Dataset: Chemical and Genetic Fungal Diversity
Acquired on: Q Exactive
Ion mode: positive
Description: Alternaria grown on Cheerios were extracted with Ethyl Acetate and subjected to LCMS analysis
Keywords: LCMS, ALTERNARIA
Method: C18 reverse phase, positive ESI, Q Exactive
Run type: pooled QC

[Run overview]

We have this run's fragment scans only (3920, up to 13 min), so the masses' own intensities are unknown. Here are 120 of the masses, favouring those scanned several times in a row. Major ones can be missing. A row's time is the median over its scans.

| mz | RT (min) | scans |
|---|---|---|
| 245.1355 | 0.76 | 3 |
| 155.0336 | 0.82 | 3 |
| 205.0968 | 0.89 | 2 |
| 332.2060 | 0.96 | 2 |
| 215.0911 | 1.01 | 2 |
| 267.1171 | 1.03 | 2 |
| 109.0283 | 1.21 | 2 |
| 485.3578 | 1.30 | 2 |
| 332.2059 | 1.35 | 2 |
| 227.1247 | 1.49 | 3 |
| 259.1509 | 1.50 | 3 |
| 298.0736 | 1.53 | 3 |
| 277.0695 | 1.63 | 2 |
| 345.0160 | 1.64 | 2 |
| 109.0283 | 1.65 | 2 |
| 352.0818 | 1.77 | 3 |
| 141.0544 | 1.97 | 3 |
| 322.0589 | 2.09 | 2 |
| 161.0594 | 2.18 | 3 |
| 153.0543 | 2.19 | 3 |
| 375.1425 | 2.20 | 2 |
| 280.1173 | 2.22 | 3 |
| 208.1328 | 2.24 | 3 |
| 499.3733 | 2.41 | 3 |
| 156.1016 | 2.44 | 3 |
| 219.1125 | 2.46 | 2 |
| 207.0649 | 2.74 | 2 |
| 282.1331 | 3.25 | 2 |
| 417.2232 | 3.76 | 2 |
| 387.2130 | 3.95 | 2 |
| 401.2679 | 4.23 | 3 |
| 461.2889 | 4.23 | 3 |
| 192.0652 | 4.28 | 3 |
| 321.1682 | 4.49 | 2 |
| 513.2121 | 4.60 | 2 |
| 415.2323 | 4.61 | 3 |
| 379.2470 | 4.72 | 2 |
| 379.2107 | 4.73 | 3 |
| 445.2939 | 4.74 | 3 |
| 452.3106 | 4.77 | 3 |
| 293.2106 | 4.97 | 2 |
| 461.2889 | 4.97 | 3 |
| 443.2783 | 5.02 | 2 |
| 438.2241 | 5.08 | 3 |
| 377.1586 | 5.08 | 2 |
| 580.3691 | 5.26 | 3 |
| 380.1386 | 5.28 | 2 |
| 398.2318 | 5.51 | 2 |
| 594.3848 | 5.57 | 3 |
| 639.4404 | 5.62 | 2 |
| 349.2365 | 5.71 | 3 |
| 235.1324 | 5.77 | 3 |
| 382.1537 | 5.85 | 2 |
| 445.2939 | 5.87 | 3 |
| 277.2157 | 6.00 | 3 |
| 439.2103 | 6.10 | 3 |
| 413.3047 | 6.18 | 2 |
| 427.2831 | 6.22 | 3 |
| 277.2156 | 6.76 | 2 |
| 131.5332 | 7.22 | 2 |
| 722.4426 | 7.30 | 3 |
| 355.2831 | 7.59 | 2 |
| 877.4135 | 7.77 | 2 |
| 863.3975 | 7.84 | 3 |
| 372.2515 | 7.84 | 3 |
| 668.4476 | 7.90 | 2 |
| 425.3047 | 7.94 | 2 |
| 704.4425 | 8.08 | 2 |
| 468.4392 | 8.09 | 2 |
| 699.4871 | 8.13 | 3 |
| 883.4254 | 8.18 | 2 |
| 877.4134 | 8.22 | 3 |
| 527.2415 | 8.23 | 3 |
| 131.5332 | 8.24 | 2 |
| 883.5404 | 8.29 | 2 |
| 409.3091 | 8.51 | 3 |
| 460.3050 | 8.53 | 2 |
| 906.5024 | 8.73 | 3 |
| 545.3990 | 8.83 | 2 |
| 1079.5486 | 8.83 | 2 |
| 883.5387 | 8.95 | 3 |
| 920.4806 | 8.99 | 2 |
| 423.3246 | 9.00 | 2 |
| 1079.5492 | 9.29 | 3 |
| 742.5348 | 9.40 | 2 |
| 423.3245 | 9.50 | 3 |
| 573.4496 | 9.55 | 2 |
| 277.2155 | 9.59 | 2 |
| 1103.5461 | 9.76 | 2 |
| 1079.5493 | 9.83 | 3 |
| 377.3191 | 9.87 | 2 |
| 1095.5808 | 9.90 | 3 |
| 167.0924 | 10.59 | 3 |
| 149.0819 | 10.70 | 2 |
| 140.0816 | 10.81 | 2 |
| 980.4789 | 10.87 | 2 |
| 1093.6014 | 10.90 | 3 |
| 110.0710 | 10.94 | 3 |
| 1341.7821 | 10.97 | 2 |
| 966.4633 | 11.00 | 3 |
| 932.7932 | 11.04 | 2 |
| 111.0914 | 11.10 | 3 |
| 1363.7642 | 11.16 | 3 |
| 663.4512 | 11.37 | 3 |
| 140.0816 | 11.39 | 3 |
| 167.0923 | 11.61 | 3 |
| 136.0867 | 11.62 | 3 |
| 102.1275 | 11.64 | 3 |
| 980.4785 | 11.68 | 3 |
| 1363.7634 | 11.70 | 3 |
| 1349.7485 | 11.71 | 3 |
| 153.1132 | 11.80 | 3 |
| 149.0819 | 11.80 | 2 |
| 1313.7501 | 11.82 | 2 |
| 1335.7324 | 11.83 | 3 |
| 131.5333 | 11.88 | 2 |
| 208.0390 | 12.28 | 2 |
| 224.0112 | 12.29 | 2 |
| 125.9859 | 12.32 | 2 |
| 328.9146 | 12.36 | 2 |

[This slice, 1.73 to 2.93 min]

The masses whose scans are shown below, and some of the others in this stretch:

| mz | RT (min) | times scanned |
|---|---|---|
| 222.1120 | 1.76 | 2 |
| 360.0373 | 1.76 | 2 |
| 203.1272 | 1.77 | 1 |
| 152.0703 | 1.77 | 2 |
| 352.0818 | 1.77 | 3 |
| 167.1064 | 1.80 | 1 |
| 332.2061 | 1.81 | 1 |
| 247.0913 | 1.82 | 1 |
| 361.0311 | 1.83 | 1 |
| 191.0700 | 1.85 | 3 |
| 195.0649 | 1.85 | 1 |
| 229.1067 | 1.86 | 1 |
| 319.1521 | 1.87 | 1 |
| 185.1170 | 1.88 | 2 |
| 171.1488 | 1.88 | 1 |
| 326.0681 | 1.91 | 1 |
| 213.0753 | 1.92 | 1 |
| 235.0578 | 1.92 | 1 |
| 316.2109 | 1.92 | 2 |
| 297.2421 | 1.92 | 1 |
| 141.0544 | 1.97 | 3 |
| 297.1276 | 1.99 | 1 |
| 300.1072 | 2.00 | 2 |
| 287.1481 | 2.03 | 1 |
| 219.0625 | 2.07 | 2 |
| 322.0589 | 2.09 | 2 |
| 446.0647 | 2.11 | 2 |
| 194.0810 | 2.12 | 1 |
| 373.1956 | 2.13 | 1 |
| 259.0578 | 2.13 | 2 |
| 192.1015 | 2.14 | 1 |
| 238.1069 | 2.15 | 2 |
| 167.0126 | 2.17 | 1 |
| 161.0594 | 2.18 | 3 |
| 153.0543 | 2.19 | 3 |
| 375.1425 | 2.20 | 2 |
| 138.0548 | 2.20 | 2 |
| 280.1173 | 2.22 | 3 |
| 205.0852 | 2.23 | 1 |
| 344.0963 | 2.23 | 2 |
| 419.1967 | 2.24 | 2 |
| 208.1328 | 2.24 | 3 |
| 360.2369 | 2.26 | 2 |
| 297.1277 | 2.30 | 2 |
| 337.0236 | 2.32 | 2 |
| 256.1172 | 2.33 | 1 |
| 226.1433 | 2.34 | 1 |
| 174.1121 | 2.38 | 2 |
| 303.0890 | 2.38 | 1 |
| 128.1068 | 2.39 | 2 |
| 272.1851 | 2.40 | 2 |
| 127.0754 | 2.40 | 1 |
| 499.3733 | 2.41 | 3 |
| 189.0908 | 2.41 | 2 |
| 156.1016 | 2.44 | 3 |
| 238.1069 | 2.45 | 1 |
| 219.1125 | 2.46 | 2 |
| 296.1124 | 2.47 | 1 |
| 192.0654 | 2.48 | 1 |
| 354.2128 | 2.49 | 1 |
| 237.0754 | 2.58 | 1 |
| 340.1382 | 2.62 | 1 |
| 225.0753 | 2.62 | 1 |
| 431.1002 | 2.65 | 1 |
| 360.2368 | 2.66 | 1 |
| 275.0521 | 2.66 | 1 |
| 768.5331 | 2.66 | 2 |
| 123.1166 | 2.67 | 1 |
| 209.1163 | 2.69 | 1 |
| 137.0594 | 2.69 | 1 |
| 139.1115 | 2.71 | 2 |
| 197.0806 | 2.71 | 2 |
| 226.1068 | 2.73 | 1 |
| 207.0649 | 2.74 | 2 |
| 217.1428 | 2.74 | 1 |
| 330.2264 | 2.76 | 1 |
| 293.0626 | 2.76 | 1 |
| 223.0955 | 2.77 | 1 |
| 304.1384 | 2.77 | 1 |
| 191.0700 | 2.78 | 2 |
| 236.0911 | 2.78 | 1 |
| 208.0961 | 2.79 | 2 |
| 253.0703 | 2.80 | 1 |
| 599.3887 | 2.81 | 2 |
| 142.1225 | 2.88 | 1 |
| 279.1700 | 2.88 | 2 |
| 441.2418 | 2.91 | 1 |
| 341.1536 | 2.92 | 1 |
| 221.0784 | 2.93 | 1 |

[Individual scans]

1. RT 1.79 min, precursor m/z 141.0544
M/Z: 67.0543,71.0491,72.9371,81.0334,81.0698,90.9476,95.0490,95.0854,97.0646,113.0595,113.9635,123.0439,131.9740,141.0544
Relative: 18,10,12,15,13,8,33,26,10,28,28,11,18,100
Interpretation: Neutral losses: CO to 113.0595, CH2O2 to 95.0490, C2H4O2 to 81.0334, C2H2O3 to 67.0543. Low-mass fragments fit 123.0439 C7H7O2+, 113.0595 C6H9O2+, 97.0646 C6H9O+, 95.0490 C6H7O+, 81.0698 C6H9+, 81.0334 C5H5O+, 71.0491 C4H7O+, 67.0543 C5H7+. Formula: undetermined. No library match.

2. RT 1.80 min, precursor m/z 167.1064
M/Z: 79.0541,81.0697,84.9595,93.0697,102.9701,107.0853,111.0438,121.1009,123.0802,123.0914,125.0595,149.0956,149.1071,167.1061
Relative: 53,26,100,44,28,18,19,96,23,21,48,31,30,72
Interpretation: Likely formula C10H14O2 ([M+H]+, ion C10H15O2+).
Chance of each structure for C10H14O2 [M+H]+:
  Perillic acid, C=C(C)C1CC=C(C(=O)O)CC1 (10%)
  myrtenic acid, CC1(C)C2CC=C(C(=O)O)C1C2 (6%)
  none of these (84%)
Peaks:
  167.1061: precursor
  149.0956: C10H13O+
  125.0595: C7H9O2+
  123.0802: C8H11O+
  121.1009: C9H13+
  111.0438: C6H7O2+
  107.0853: C8H11+
  93.0697: C7H9+
  81.0697: C6H9+
  79.0541: C6H7+

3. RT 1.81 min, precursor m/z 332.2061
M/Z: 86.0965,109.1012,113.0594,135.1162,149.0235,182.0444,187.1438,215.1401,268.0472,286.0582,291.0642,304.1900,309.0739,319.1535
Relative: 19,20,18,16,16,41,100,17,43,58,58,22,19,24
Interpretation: Best ion formula, uncertain: C16H30NO6+. A better scan would help confirm this.

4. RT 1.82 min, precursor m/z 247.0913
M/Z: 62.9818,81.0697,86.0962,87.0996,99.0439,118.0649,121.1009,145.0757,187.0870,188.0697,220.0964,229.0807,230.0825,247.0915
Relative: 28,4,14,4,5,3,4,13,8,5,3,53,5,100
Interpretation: Neutral losses: H2O to 229.0807. Low-mass fragments fit 145.0757 C9H9N2+, 121.1009 C9H13+, 118.0649 C8H8N+, 99.0439 C5H7O2+, 86.0962 C5H12N+, 81.0697 C6H9+. Formula: undetermined. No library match.

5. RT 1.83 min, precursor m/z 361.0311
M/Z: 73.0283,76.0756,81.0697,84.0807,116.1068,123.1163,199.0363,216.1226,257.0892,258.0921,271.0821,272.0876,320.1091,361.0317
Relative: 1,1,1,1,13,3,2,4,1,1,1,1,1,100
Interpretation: Low-mass fragments fit 123.1163 C9H15+, 116.1068 C6H14NO+, 81.0697 C6H9+, 76.0756 C3H10NO+. Formula: undetermined. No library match.

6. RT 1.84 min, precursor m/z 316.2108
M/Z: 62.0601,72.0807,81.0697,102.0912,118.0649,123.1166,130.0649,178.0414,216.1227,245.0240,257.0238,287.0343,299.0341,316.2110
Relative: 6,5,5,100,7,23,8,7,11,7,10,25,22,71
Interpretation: [M+H]+ of C16H29NO5; a weak lead is COC(=O)CCC(=O)OCCN1C(C)(C)CC(O)CC1(C)C or something close to it.
Chance of each structure for C16H29NO5 [M+H]+:
  COC(=O)CCC(=O)OCCN1C(C)(C)CC(O)CC1(C)C (12%)
  C=C(CC(=O)OC)OOCCN1C(C)(C)CC(O)CC1(C)C (3%)
  none of these (85%)
Peaks:
  316.2110: precursor
  216.1227: C10H18NO4+
  130.0649: C9H8N+
  123.1166: C9H15+
  118.0649: C8H8N+
  102.0912: C5H12NO+
  81.0697: C6H9+
  72.0807: C4H10N+
  62.0601: C2H8NO+

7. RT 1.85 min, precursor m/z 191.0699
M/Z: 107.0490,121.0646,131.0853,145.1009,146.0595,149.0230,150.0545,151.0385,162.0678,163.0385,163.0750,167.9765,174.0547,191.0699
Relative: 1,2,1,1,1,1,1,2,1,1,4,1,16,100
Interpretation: Best ion formula, uncertain: C11H11O3+. Possibly formed in the source.

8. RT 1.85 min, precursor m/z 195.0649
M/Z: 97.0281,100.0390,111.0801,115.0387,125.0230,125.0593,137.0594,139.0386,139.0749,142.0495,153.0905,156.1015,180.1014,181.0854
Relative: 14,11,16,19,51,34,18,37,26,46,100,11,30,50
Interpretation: Likely formula C10H10O4 ([M+H]+, ion C10H11O4+). Much of the strong signal is not assigned to this ion.

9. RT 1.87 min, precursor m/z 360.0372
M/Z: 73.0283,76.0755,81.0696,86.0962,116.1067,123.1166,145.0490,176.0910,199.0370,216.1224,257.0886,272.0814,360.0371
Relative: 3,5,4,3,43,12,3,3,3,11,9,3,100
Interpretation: Low-mass fragments fit 123.1166 C9H15+, 116.1067 C6H14NO+, 86.0962 C5H12N+, 81.0696 C6H9+, 76.0755 C3H10NO+, 73.0283 C3H5O2+. Tentative formulas, best first: C12H17ClNNaO6P+, score 0.12. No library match.

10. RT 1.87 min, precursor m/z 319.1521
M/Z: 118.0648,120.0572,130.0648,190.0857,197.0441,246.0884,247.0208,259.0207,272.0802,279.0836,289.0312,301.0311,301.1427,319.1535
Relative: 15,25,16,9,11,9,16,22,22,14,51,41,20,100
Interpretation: Likely formula C18H22O5 ([M+H]+, ion C18H23O5+). Much of the strong signal is not assigned to this ion.

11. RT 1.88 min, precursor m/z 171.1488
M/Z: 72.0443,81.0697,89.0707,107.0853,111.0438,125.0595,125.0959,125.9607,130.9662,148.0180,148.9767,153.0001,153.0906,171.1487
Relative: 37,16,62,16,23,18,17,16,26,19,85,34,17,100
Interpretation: Best ion formula, uncertain: C9H19N2O+.

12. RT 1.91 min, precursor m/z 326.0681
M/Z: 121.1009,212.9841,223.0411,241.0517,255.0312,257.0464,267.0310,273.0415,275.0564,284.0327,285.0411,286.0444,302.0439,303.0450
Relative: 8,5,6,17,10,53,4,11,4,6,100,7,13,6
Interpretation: Probably not a sample metabolite as such: iron adduct ion, FeC13H20NO5+.

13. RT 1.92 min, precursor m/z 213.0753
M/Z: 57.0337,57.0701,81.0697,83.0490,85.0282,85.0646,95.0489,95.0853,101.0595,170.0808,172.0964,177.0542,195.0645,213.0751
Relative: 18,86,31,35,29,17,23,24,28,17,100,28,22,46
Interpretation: Neutral losses: H2O to 195.0645, 2 H2O to 177.0542. Low-mass fragments fit 101.0595 C5H9O2+, 95.0853 C7H11+, 95.0489 C6H7O+, 85.0646 C5H9O+, 85.0282 C4H5O2+, 83.0490 C5H7O+, 81.0697 C6H9+, 57.0701 C4H9+, 57.0337 C3H5O+. Formula: undetermined. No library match.

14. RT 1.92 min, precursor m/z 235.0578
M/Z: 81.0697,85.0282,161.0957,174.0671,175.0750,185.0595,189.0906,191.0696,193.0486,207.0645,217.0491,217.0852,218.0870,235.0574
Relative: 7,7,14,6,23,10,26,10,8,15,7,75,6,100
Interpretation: Low-mass fragments fit 85.0282 C4H5O2+, 81.0697 C6H9+. Formula: undetermined. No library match.

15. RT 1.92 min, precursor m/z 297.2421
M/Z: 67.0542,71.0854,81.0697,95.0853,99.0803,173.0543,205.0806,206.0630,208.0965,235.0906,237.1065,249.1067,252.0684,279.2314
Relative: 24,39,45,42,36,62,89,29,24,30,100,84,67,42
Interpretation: Ion formula C18H33O3+; adduct and structure open. Much of the strong signal is not assigned to this ion.

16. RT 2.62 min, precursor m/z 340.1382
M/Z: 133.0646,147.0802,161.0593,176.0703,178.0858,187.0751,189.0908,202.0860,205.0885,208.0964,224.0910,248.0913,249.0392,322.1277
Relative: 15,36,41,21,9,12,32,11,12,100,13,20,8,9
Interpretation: Likely formula C16H21NO7 ([M+H]+, ion C16H22NO7+).
Peaks:
  322.1277: C16H20NO6+
  248.0913: C13H14NO4+
  224.0910: C11H14NO4+
  208.0964: C11H14NO3+
  205.0885: C15H11N+•
  202.0860: C12H12NO2+
  189.0908: C12H13O2+
  187.0751: C12H11O2+
  178.0858: C10H12NO2+
  176.0703: C10H10NO2+
  161.0593: C10H9O2+
  147.0802: C10H11O+
  133.0646: C9H9O+

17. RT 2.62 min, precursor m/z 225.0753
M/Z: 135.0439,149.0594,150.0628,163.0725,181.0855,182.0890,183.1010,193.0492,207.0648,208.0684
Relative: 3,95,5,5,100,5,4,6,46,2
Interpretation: Likely formula C11H12O5 ([M+H]+, ion C11H13O5+).
Peaks:
  207.0648: C11H11O4+
  193.0492: C10H9O4+
  181.0855: C10H13O3+
  149.0594: C9H9O2+

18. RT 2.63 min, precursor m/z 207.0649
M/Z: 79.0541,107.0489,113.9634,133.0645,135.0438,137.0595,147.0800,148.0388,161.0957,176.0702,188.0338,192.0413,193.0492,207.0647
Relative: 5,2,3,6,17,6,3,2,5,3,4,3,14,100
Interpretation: Ion formula C11H11O4+; adduct and structure open.
Peaks:
  207.0647: precursor
  193.0492: C10H9O4+
  192.0413: C10H8O4+•
  137.0595: C8H9O2+
  135.0438: C8H7O2+
  133.0645: C9H9O+
  107.0489: C7H7O+
  79.0541: C6H7+

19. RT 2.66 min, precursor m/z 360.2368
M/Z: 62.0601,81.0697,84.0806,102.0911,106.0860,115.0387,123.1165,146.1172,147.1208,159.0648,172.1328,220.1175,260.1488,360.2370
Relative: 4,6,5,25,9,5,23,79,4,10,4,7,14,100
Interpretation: Likely formula C18H33NO6 ([M+H]+, ion C18H34NO6+).
Chance of each structure for C18H33NO6 [M+H]+:
  COC(=O)CCC(=O)OC1CC(C)(C)N(OCC(C)(C)O)C(C)(C)C1 (4%)
  CC(C)(O)CON1C(C)(C)CC(OC(=O)CCCC(=O)O)CC1(C)C (3%)
  CC1(C)CC(O)CC(C)(C)N1CCOCCOC(=O)CCCC(=O)O (in silico) (3%)
  none of these (90%)
Peaks:
  360.2370: precursor
  260.1488: C12H22NO5+
  220.1175: C9H18NO5+
  172.1328: C9H18NO2+
  159.0648: C7H11O4+
  146.1172: C7H16NO2+
  123.1165: C9H15+
  115.0387: C5H7O3+
  106.0860: C4H12NO2+
  102.0911: C5H12NO+
  84.0806: C5H10N+
  81.0697: C6H9+
  62.0601: C2H8NO+

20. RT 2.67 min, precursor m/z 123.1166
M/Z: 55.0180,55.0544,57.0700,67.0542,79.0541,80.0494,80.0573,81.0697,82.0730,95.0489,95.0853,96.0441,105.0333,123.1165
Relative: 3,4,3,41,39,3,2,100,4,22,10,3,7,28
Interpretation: Ion formula C9H15+; adduct and structure open.
Peaks:
  123.1165: precursor
  95.0853: C7H11+
  81.0697: C6H9+
  79.0541: C6H7+
  67.0542: C5H7+

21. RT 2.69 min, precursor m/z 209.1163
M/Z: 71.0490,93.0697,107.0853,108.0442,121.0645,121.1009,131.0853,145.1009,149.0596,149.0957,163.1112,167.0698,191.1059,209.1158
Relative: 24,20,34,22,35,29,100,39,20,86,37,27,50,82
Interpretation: Formula only (level 4): ion C12H17O3+; adduct uncertain.
Peaks:
  209.1158: precursor
  191.1059: C12H15O2+
  167.0698: C9H11O3+
  163.1112: C11H15O+
  149.0957: C10H13O+
  149.0596: C9H9O2+
  145.1009: C11H13+
  131.0853: C10H11+
  121.1009: C9H13+
  121.0645: C8H9O+
  107.0853: C8H11+
  93.0697: C7H9+
  71.0490: C4H7O+

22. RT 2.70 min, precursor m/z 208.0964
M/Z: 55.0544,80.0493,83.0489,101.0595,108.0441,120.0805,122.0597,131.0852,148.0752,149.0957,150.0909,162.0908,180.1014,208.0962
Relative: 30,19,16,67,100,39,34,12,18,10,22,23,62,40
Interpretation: Ion formula C11H14NO3+; adduct and structure open.
Peaks:
  208.0962: precursor
  180.1014: C10H14NO2+
  162.0908: C10H12NO+
  150.0909: C9H12NO+
  149.0957: C10H13O+
  148.0752: C9H10NO+
  131.0852: C10H11+
  122.0597: C7H8NO+
  120.0805: C8H10N+
  108.0441: C6H6NO+
  101.0595: C5H9O2+
  83.0489: C5H7O+
  80.0493: C5H6N+
  55.0544: C4H7+

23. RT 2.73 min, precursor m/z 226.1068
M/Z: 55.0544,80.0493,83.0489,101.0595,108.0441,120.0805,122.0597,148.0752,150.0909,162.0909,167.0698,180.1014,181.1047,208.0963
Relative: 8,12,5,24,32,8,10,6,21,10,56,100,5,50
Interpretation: Likely formula C11H15NO4 ([M+H]+, ion C11H16NO4+).
Chance of each structure for C11H15NO4 [M+H]+:
  5-[2-formyl-5-(hydroxymethyl)pyrrol-1-yl]pentanoic acid, O=Cc1ccc(CO)n1CCCCC(=O)O (in silico) (11%)
  none of these (89%)
Peaks:
  208.0963: C11H14NO3+
  180.1014: C10H14NO2+
  167.0698: C9H11O3+
  162.0909: C10H12NO+
  150.0909: C9H12NO+
  148.0752: C9H10NO+
  122.0597: C7H8NO+
  120.0805: C8H10N+
  108.0441: C6H6NO+
  101.0595: C5H9O2+
  83.0489: C5H7O+
  80.0493: C5H6N+
  55.0544: C4H7+

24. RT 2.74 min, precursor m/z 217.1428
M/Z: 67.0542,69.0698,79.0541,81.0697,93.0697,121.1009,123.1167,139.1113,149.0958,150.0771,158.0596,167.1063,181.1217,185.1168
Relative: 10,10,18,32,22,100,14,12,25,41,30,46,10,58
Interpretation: Likely formula C11H20O4 ([M+H]+, ion C11H21O4+).
Peaks:
  185.1168: C10H17O3+
  181.1217: C11H17O2+
  167.1063: C10H15O2+
  149.0958: C10H13O+
  139.1113: C9H15O+
  123.1167: C9H15+
  121.1009: C9H13+
  93.0697: C7H9+
  81.0697: C6H9+
  79.0541: C6H7+
  69.0698: C5H9+
  67.0542: C5H7+

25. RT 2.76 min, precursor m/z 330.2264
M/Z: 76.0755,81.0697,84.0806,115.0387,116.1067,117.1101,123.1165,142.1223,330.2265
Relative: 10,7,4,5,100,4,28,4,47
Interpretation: Likely formula C17H31NO5 ([M+H]+, ion C17H32NO5+). Class: Fatty Acyls.
Chance of each structure for C17H31NO5 [M+H]+:
  COCCN1C(C)(C)CC(OC(=O)CCCC(=O)O)CC1(C)C (in silico) (9%)
  COCCN1C(C)(C)CC(OC(=O)CCC(=O)OC)CC1(C)C (in silico) (6%)
  none of these (85%)
Peaks:
  330.2265: precursor
  142.1223: C8H16NO+
  123.1165: C9H15+
  116.1067: C6H14NO+
  115.0387: C5H7O3+
  84.0806: C5H10N+
  81.0697: C6H9+
  76.0755: C3H10NO+

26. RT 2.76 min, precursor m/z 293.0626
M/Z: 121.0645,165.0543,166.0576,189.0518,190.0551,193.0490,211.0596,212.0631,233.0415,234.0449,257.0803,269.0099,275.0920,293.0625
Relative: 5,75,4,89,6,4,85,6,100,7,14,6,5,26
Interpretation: Likely formula C12H14O7 ([M+Na]+, ion C12H14NaO7+).
Peaks:
  293.0625: precursor
  233.0415: C10H10NaO5+
  211.0596: C10H11O5+
  193.0490: C10H9O4+
  189.0518: C9H10NaO3+
  165.0543: C9H9O3+
  121.0645: C8H9O+

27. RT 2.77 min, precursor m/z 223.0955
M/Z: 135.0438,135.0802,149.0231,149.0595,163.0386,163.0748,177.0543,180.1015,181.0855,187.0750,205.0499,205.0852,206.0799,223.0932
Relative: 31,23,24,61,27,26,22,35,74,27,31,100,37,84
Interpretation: C12H15O4+ fits the precursor's mass; [M+H]+ of C12H14O4. Structure not assigned.
Peaks:
  205.0852: C12H13O3+
  187.0750: C12H11O2+
  181.0855: C10H13O3+
  177.0543: C10H9O3+
  163.0748: C10H11O2+
  163.0386: C9H7O3+
  149.0595: C9H9O2+
  149.0231: C8H5O3+
  135.0802: C9H11O+
  135.0438: C8H7O2+

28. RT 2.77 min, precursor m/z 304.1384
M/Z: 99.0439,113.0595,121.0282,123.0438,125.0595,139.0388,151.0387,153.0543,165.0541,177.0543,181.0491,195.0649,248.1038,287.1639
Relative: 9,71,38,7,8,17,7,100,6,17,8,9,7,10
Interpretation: Likely formula C13H18O7 ([M+NH4]+, ion C13H22NO7+).
Peaks:
  195.0649: C10H11O4+
  177.0543: C10H9O3+
  165.0541: C9H9O3+
  153.0543: C8H9O3+
  151.0387: C8H7O3+
  139.0388: C7H7O3+
  125.0595: C7H9O2+
  123.0438: C7H7O2+
  121.0282: C7H5O2+
  113.0595: C6H9O2+
  99.0439: C5H7O2+

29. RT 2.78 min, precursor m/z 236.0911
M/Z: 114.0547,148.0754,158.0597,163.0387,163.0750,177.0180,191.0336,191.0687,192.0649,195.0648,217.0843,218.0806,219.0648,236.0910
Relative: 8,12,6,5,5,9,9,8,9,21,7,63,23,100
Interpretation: Ion formula C12H14NO4+; adduct and structure open.
Peaks:
  236.0910: precursor
  219.0648: C12H11O4+
  218.0806: C12H12NO3+
  195.0648: C10H11O4+
  192.0649: C10H10NO3+
  191.0336: C10H7O4+
  177.0180: C9H5O4+
  163.0750: C10H11O2+
  163.0387: C9H7O3+
  158.0597: C10H8NO+
  148.0754: C9H10NO+
  114.0547: C5H8NO2+

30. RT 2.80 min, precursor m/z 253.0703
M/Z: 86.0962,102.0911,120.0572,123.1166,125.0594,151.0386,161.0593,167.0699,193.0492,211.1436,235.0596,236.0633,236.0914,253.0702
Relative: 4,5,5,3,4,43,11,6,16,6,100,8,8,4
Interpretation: Likely formula C12H12O6 ([M+H]+, ion C12H13O6+).
Chance of each structure for C12H12O6 [M+H]+:
  Cc1cc(O)cc2c1C(=O)CC(O)(CC(=O)O)O2 (in silico) (10%)
  5-(2,4-dihydroxy-6-methylphenyl)-3,5-dioxopentanoic acid, Cc1cc(O)cc(O)c1C(=O)CC(=O)CC(=O)O (6%)
  CC1(O)CC(=O)c2c(CC(=O)O)cc(O)cc2O1 (in silico) (6%)
  none of these (78%)
Peaks:
  253.0702: precursor
  235.0596: C12H11O5+
  193.0492: C10H9O4+
  167.0699: C9H11O3+
  161.0593: C10H9O2+
  151.0386: C8H7O3+

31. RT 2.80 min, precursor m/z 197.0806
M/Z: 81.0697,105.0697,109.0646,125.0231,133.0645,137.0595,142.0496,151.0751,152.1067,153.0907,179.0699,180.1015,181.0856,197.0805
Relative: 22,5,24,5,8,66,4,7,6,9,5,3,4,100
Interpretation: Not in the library, but it fragments like Terrein (CCCC1CC(=O)C(=O)C1=O) offset by +42.0106 = +C2H2O. (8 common, 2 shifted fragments) That gives C10H12O4 ([M+H]+). The link is tentative.
Peaks:
  197.0805: precursor
  179.0699: C10H11O3+
  151.0751: C9H11O2+
  137.0595: C8H9O2+
  133.0645: C9H9O+
  109.0646: C7H9O+
  81.0697: C6H9+

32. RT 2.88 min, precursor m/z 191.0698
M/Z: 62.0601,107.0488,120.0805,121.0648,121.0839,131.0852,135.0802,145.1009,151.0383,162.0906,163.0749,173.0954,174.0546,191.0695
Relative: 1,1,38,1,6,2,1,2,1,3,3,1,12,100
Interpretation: Low-mass fragments fit 131.0852 C10H11+. Formula: undetermined. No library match.

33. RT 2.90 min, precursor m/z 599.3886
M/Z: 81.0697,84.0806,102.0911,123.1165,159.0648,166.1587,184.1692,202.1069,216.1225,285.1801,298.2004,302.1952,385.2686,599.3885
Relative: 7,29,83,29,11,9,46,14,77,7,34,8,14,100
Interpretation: Tentative formulas, best first: C31H55N2O9+, score 0.58. If C31H55N2O9+: assigned product ions: 385.2686 C20H37N2O5+, 302.1952 C15H28NO5+, 298.2004 C16H28NO4+, 285.1801 C14H25N2O4+, 216.1225 C10H18NO4+, 202.1069 C9H16NO4+, 184.1692 C11H22NO+, 166.1587 C11H20N+, 159.0648 C7H11O4+, 123.1165 C9H15+, 102.0911 C5H12NO+, 84.0806 C5H10N+, 81.0697 C6H9+. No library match.

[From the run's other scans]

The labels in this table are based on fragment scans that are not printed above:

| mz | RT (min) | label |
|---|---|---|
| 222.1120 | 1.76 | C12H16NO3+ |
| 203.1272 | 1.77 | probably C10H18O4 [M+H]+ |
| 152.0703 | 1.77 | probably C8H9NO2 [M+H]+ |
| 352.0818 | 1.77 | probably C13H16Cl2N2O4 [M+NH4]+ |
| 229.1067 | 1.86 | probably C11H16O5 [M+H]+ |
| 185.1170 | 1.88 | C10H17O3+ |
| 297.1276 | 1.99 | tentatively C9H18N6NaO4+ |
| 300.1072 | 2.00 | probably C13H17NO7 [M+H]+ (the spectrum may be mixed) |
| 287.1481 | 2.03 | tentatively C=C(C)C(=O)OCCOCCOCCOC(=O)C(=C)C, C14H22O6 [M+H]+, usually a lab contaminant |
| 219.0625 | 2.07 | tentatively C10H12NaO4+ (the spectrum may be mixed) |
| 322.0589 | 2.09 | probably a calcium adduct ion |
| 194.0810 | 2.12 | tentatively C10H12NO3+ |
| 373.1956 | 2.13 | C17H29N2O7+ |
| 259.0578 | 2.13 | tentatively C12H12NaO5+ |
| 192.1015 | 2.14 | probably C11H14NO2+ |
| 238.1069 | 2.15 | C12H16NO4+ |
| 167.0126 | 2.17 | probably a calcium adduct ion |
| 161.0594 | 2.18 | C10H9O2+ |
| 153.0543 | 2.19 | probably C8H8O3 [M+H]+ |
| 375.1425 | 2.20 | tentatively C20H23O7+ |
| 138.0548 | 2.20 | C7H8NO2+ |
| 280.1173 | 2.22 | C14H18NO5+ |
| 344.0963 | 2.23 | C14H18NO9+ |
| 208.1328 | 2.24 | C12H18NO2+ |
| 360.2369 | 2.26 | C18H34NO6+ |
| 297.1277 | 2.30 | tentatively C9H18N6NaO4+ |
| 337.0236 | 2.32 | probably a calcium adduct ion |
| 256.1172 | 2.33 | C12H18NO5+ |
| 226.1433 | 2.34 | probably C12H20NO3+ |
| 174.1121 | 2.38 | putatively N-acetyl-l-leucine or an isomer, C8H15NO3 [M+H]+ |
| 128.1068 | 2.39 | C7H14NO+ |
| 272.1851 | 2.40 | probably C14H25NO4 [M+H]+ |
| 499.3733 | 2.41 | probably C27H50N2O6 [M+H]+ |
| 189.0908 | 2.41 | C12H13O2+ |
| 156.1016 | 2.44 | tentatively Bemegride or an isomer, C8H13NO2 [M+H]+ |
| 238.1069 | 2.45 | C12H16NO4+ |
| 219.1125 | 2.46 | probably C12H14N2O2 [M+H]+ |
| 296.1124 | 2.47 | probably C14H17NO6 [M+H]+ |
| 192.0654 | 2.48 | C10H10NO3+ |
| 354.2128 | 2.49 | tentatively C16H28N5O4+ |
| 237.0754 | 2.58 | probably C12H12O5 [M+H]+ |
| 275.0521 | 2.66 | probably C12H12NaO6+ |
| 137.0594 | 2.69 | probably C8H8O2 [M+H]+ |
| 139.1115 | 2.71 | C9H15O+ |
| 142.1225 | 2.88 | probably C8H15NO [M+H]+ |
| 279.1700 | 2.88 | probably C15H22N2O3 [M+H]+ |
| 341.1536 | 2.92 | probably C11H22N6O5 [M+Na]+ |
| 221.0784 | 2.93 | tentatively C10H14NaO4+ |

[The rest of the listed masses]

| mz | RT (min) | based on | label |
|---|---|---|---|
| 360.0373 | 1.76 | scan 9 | no label |
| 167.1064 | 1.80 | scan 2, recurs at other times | probably C10H14O2 [M+H]+ (perhaps background, or a peak's tail) |
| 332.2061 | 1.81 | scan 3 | tentatively C16H30NO6+ |
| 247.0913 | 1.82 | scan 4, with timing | probably [M+2Na-H]+ of the molecule that gives 203.1272 (C10H18O4) |
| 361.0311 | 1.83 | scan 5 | no label |
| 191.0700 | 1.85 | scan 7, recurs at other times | tentatively C11H11O3+ (perhaps background, or a peak's tail) |
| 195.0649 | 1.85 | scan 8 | probably C10H10O4 [M+H]+ (the spectrum may be mixed) |
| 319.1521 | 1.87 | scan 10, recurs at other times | probably C18H22O5 [M+H]+ (the spectrum may be mixed) (perhaps background, or a peak's tail) |
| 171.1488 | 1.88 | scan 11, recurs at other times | tentatively C9H19N2O+ (perhaps background, or a peak's tail) |
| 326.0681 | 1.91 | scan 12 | probably an iron adduct ion |
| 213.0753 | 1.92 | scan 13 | no label |
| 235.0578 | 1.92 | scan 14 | no label |
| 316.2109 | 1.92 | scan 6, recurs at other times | tentatively COC(=O)CCC(=O)OCCN1C(C)(C)CC(O)CC1(C)C or an isomer, C16H29NO5 [M+H]+, usually a lab contaminant (perhaps background, or a peak's tail) |
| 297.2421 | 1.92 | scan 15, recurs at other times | probably C18H33O3+ (the spectrum may be mixed) (perhaps background, or a peak's tail) |
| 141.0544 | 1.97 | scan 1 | no label |
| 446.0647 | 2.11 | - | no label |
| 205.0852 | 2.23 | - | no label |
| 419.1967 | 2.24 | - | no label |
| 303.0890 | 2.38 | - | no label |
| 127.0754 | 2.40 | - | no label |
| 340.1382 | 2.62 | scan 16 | probably C16H21NO7 [M+H]+ |
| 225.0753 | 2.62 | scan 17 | probably C11H12O5 [M+H]+ |
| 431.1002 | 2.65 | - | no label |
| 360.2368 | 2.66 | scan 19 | probably C18H33NO6 [M+H]+ |
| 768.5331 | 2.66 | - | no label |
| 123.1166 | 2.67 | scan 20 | C9H15+ |
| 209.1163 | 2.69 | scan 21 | C12H17O3+ |
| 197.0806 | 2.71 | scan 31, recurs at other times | probably C10H12O4 [M+H]+ (perhaps background, or a peak's tail) |
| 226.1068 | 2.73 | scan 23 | probably C11H15NO4 [M+H]+ |
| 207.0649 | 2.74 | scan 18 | C11H11O4+ |
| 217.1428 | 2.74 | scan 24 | probably C11H20O4 [M+H]+ |
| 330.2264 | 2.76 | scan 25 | probably C17H31NO5 [M+H]+ |
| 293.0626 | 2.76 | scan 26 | probably C12H14O7 [M+Na]+ |
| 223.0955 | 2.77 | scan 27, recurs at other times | probably C12H14O4 [M+H]+ (perhaps background, or a peak's tail) |
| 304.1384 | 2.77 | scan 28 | probably C13H18O7 [M+NH4]+ |
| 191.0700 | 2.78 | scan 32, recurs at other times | no label (perhaps background, or a peak's tail) |
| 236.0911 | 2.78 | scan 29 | C12H14NO4+ |
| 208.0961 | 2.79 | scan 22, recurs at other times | C11H14NO3+ (perhaps background, or a peak's tail) |
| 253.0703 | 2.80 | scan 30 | probably C12H12O6 [M+H]+ |
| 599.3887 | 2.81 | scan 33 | no label |
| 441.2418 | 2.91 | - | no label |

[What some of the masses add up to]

- At 1.77 min, 2 masses probably come from one molecule, C10H18O4: 203.1272 [M+H]+ and 247.0913 [M+2Na-H]+.